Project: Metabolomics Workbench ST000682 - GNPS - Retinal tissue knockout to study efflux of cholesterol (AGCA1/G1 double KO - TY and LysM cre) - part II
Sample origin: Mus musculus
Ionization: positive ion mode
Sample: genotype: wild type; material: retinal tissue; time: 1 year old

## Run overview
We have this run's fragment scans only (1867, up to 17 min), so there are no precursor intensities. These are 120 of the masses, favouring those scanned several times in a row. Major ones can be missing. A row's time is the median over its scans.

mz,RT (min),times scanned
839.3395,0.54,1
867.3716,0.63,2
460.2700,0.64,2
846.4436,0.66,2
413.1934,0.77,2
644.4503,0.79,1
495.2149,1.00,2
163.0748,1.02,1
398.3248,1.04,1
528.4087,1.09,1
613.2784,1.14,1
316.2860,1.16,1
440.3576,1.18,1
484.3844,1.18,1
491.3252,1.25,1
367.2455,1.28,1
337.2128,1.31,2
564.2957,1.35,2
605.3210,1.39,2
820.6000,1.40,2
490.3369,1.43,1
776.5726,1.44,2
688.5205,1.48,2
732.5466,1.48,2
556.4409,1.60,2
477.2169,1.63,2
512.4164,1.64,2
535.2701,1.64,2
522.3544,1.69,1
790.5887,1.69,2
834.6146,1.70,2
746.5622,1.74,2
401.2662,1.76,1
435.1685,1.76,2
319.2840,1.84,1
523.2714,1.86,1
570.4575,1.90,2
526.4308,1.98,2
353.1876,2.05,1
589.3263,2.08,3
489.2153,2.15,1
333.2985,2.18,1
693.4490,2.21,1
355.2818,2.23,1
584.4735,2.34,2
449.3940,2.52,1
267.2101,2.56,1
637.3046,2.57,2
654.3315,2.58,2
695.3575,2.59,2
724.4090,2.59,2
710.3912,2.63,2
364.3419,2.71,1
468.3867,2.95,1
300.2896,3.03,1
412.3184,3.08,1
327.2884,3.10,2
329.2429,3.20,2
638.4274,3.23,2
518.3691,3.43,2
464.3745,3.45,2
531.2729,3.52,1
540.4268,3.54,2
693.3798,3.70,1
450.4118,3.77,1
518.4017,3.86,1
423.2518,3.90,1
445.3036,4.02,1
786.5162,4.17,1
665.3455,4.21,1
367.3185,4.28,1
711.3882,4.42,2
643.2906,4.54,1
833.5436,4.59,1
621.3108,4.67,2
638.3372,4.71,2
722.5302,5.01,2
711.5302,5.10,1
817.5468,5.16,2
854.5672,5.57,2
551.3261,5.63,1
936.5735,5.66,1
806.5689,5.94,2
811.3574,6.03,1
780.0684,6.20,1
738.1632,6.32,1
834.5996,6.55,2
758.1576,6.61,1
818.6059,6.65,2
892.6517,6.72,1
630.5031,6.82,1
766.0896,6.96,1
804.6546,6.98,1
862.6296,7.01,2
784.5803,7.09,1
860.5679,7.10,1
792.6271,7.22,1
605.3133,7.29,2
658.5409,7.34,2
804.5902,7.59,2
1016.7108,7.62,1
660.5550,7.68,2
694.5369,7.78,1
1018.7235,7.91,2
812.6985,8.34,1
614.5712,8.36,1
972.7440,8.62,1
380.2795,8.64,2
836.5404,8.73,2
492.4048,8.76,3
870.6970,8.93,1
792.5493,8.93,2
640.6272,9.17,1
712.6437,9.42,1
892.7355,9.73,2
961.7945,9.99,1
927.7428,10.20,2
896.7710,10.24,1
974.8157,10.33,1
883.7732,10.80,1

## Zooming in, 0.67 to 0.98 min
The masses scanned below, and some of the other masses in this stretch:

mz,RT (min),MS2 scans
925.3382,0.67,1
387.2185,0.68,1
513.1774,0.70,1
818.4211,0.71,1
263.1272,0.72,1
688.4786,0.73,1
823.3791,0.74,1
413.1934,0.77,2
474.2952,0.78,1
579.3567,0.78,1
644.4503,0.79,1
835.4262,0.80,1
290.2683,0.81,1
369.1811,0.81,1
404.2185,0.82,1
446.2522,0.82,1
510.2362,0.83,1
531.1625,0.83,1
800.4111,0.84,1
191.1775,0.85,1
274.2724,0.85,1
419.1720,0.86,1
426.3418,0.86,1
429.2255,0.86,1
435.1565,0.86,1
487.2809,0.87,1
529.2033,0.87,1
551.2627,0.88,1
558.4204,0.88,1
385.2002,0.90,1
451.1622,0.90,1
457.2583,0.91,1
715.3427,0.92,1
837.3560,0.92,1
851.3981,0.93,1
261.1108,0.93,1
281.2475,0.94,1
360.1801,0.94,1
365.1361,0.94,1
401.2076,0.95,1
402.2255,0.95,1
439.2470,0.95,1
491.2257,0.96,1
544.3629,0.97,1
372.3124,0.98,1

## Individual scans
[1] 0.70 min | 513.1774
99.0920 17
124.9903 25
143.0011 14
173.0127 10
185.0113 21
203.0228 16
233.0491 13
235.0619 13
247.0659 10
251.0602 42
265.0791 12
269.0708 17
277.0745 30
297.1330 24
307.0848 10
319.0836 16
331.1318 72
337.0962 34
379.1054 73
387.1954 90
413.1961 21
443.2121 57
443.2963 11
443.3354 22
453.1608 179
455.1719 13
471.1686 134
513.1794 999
Mass differences fit C2H2O to 471.1686. Fragments with one fitting formula: 99.0920 C5H11N2+.

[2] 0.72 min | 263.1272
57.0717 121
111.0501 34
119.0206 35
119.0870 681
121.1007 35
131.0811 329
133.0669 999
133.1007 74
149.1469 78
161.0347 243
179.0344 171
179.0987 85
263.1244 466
Ion formula C15H19O4+; adduct and structure open. This ion alone may not settle the call. Much of the strong signal is not assigned to this ion.

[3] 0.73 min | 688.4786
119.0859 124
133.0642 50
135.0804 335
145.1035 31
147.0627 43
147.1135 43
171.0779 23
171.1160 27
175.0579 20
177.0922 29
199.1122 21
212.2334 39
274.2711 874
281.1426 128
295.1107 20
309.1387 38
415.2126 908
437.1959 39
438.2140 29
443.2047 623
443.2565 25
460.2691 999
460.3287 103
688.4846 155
Ion formula probably C40H66NO8+.
Peak assignments:
- 119.0859: C9H11+
- 133.0642: C9H9O+
- 135.0804: C9H11O+
- 281.1426: C18H19NO2+•
- 415.2126: C24H31O6+
- 460.2691: C26H38NO6+
- 460.3287: C24H46NO7+
- 688.4846: precursor

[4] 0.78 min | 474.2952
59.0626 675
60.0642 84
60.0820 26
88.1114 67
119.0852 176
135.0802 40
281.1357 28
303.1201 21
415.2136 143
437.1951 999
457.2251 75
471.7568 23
Fragments with one fitting formula: 119.0852 C9H11+, 88.1114 C5H14N+.

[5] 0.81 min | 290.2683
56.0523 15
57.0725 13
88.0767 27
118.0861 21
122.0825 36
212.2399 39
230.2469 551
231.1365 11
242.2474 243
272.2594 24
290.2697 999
Ion formula probably C16H36NO3+.
Peak assignments:
- 88.0767: C4H10NO+
- 230.2469: C14H32NO+
- 242.2474: C15H32NO+
- 272.2594: C16H34NO2+
- 290.2697: precursor
Chance of each structure for C16H36NO3 [M]+:
- dodecyl-hydroxy-bis(2-hydroxyethyl)azanium, CCCCCCCCCCCC[N+](O)(CCO)CCO (0.07)
- CCCCCCCCCCCC[N+](CO)(CO)CCO (in silico) (0.06)
- none of these (0.87)

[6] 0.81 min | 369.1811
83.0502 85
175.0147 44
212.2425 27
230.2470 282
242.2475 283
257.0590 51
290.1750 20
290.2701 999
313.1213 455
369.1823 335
Ion formula probably C21H25N2O4+. This scan alone may not settle the call. Much of the strong signal is not assigned to this ion.

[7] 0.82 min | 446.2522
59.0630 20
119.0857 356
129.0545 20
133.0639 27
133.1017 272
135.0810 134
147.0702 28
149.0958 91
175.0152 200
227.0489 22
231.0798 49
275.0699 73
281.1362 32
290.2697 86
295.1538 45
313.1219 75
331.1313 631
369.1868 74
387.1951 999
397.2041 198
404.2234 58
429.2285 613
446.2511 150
Mass differences fit NH3 to 429.2285. Fragments with one fitting formula: 135.0810 C9H11O+, 133.1017 C10H13+, 119.0857 C9H11+.

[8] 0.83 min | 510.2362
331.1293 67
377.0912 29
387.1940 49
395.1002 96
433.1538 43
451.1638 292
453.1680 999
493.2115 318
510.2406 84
Mass differences fit NH3 to 493.2115, C3H9N to 451.1638. Tentative formulas, best first: C29H33N3NaO4+ 0.17.

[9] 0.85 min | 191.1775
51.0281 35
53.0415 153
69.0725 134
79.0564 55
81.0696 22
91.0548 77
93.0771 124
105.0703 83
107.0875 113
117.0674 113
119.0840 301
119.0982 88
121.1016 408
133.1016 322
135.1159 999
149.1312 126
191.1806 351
Mass differences fit C3H6 to 149.1312, C4H8 to 135.1159.

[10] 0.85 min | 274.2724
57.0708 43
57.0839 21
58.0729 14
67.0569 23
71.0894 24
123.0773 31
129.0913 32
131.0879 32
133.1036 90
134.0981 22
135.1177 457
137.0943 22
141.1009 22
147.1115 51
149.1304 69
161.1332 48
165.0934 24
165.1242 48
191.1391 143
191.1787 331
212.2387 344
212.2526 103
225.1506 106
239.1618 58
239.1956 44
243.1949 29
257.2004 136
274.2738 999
Ion formula C16H36NO2+; adduct and structure open. This scan alone may not settle the call.

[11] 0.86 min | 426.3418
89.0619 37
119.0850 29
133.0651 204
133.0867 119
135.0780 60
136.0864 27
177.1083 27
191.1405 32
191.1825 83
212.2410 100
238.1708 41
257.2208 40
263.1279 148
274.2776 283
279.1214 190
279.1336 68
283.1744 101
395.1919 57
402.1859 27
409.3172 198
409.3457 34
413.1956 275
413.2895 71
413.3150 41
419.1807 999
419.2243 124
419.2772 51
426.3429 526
Mass differences fit NH3 to 409.3172. Fragments with one fitting formula: 133.0867 C6H13O3+.

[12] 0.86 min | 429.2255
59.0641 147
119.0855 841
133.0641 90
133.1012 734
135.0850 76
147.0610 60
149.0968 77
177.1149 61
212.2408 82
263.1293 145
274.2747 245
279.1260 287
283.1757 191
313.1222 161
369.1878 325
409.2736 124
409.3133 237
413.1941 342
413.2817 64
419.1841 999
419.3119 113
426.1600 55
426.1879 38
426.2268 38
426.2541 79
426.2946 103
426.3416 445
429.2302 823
Ion formula probably C25H33O6+. This scan alone may not settle the call.

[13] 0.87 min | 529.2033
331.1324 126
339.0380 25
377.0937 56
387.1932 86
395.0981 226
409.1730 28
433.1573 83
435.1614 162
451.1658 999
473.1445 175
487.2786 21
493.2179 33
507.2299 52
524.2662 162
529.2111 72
Ion formula probably C26H34NaO10+. Much of the strong signal is not assigned to this ion.

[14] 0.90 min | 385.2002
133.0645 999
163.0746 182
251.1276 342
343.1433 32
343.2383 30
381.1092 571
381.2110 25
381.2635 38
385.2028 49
Ion formula probably C23H29O5+.
Peak assignments:
- 133.0645: C9H9O+
- 163.0746: C10H11O2+
- 251.1276: C14H19O4+
- 385.2028: precursor

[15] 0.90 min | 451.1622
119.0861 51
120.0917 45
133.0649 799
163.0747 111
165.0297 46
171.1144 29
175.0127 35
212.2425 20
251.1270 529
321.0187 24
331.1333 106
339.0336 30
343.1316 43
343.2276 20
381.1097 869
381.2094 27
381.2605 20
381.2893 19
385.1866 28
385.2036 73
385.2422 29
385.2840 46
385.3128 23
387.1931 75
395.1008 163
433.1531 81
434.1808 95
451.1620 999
Mass differences fit C4H8 to 395.1008. Tentative formulas, best first: C21H28N2O7P+ 0.69. The first would be C21H27N2O7P as [M+H]+. Assuming C21H28N2O7P+: assigned ions: 433.1531 C21H26N2O6P+, 395.1008 C17H20N2O7P+, 381.1097 C18H22O7P+, 343.1316 C16H24O6P+, 251.1270 C14H19O4+, 165.0297 C7H5N2O3+, 163.0747 C10H11O2+, 133.0649 C9H9O+, 119.0861 C9H11+.

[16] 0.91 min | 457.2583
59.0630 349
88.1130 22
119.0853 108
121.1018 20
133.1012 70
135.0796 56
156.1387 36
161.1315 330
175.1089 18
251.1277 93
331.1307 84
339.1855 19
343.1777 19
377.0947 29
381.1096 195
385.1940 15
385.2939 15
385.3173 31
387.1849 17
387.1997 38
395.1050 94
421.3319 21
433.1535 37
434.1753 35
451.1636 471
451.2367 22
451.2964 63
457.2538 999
Fragments with one fitting formula: 156.1387 C9H18NO+, 133.1012 C10H13+, 119.0853 C9H11+.

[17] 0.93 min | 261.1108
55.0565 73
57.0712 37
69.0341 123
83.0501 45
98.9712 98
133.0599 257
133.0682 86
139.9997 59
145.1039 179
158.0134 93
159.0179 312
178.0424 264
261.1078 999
Fragments with one fitting formula: 83.0501 C5H7O+, 69.0341 C4H5O+.

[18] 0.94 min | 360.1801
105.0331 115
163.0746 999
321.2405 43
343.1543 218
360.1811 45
[M+NH4]+ of C20H22O5; a weak lead is Di(propylene glycol) dibenzoate, CC(COCC(C)OC(=O)c1ccccc1)OC(=O)c1ccccc1 or something close to it.
Peak assignments:
- 105.0331: C7H5O+
- 163.0746: C10H11O2+
- 343.1543: C20H23O5+
- 360.1811: precursor
Chance of each structure for C20H22O5 [M+NH4]+:
- Di(propylene glycol) dibenzoate, CC(COCC(C)OC(=O)c1ccccc1)OC(=O)c1ccccc1 (0.40)
- 3-(3-benzoyloxypropoxy)propyl benzoate, O=C(OCCCOCCCOC(=O)c1ccccc1)c1ccccc1 (0.08)
- 2-(2-benzoyloxypropoxy)propyl benzoate, CC(COC(=O)c1ccccc1)OCC(C)OC(=O)c1ccccc1 (0.04)
- 2-(1-benzoyloxypropan-2-yloxy)propyl benzoate, CC(COC(=O)c1ccccc1)OC(C)COC(=O)c1ccccc1 (0.03)
- none of these (0.45)

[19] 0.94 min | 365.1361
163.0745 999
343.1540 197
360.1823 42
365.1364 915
Appears at about the same time as scan 18, and the two masses fit one molecule, C20H22O5, as [M+NH4]+ there and [M+Na]+ here. [M+Na]+ of C20H22O5; a weak lead is Di(propylene glycol) dibenzoate, CC(COCC(C)OC(=O)c1ccccc1)OC(=O)c1ccccc1 or something close to it. This ion alone may not settle the call.
Peak assignments:
- 163.0745: C10H11O2+
- 365.1364: precursor

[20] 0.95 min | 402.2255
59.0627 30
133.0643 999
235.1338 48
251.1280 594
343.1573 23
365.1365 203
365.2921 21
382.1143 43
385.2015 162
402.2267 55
Ion formula probably C23H32NO5+.
Peak assignments:
- 133.0643: C9H9O+
- 235.1338: C14H19O3+
- 251.1280: C14H19O4+
- 385.2015: C23H29O5+
- 402.2267: precursor

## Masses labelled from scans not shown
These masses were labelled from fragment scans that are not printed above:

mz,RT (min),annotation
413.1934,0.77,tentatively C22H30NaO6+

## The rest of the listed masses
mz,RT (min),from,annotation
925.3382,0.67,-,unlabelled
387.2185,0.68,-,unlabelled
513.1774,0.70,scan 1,unlabelled
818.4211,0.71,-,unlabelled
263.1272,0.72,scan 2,probably C15H19O4+ (the spectrum may be mixed)
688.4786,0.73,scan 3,tentatively C40H66NO8+
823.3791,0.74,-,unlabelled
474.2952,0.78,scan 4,unlabelled
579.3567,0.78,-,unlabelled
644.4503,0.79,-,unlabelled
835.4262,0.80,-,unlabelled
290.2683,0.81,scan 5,tentatively C16H36NO3+
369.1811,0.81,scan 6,tentatively C21H25N2O4+ (the spectrum may be mixed)
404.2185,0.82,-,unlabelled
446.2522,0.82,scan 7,unlabelled
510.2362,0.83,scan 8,unlabelled
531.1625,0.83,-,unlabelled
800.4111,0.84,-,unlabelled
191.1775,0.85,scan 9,unlabelled
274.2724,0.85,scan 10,probably C16H36NO2+
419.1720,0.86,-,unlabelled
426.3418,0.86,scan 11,unlabelled
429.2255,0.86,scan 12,tentatively C25H33O6+
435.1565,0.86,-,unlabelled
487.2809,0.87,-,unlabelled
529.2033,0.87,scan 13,tentatively C26H34NaO10+ (the spectrum may be mixed)
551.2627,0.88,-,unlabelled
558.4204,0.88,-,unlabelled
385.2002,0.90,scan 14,tentatively C23H29O5+
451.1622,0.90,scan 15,unlabelled
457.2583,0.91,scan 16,unlabelled
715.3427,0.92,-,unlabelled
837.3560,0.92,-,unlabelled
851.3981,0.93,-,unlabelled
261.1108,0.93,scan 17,unlabelled
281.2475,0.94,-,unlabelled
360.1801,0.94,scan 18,"tentatively Di(propylene glycol) dibenzoate or an isomer, C20H22O5 [M+NH4]+, usually a lab contaminant"
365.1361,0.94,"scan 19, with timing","probably [M+Na]+ of the molecule that gives 360.1801 (tentatively Di(propylene glycol) dibenzoate or an isomer), usually a lab contaminant"
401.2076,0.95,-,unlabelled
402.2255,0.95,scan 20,tentatively C23H32NO5+
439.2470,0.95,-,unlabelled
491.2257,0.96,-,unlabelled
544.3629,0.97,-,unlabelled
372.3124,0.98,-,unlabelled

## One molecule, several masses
- At 0.94 min, 2 masses probably come from one molecule, tentatively Di(propylene glycol) dibenzoate or an isomer (C20H22O5), usually a lab contaminant: 360.1801 [M+NH4]+ and 365.1361 [M+Na]+.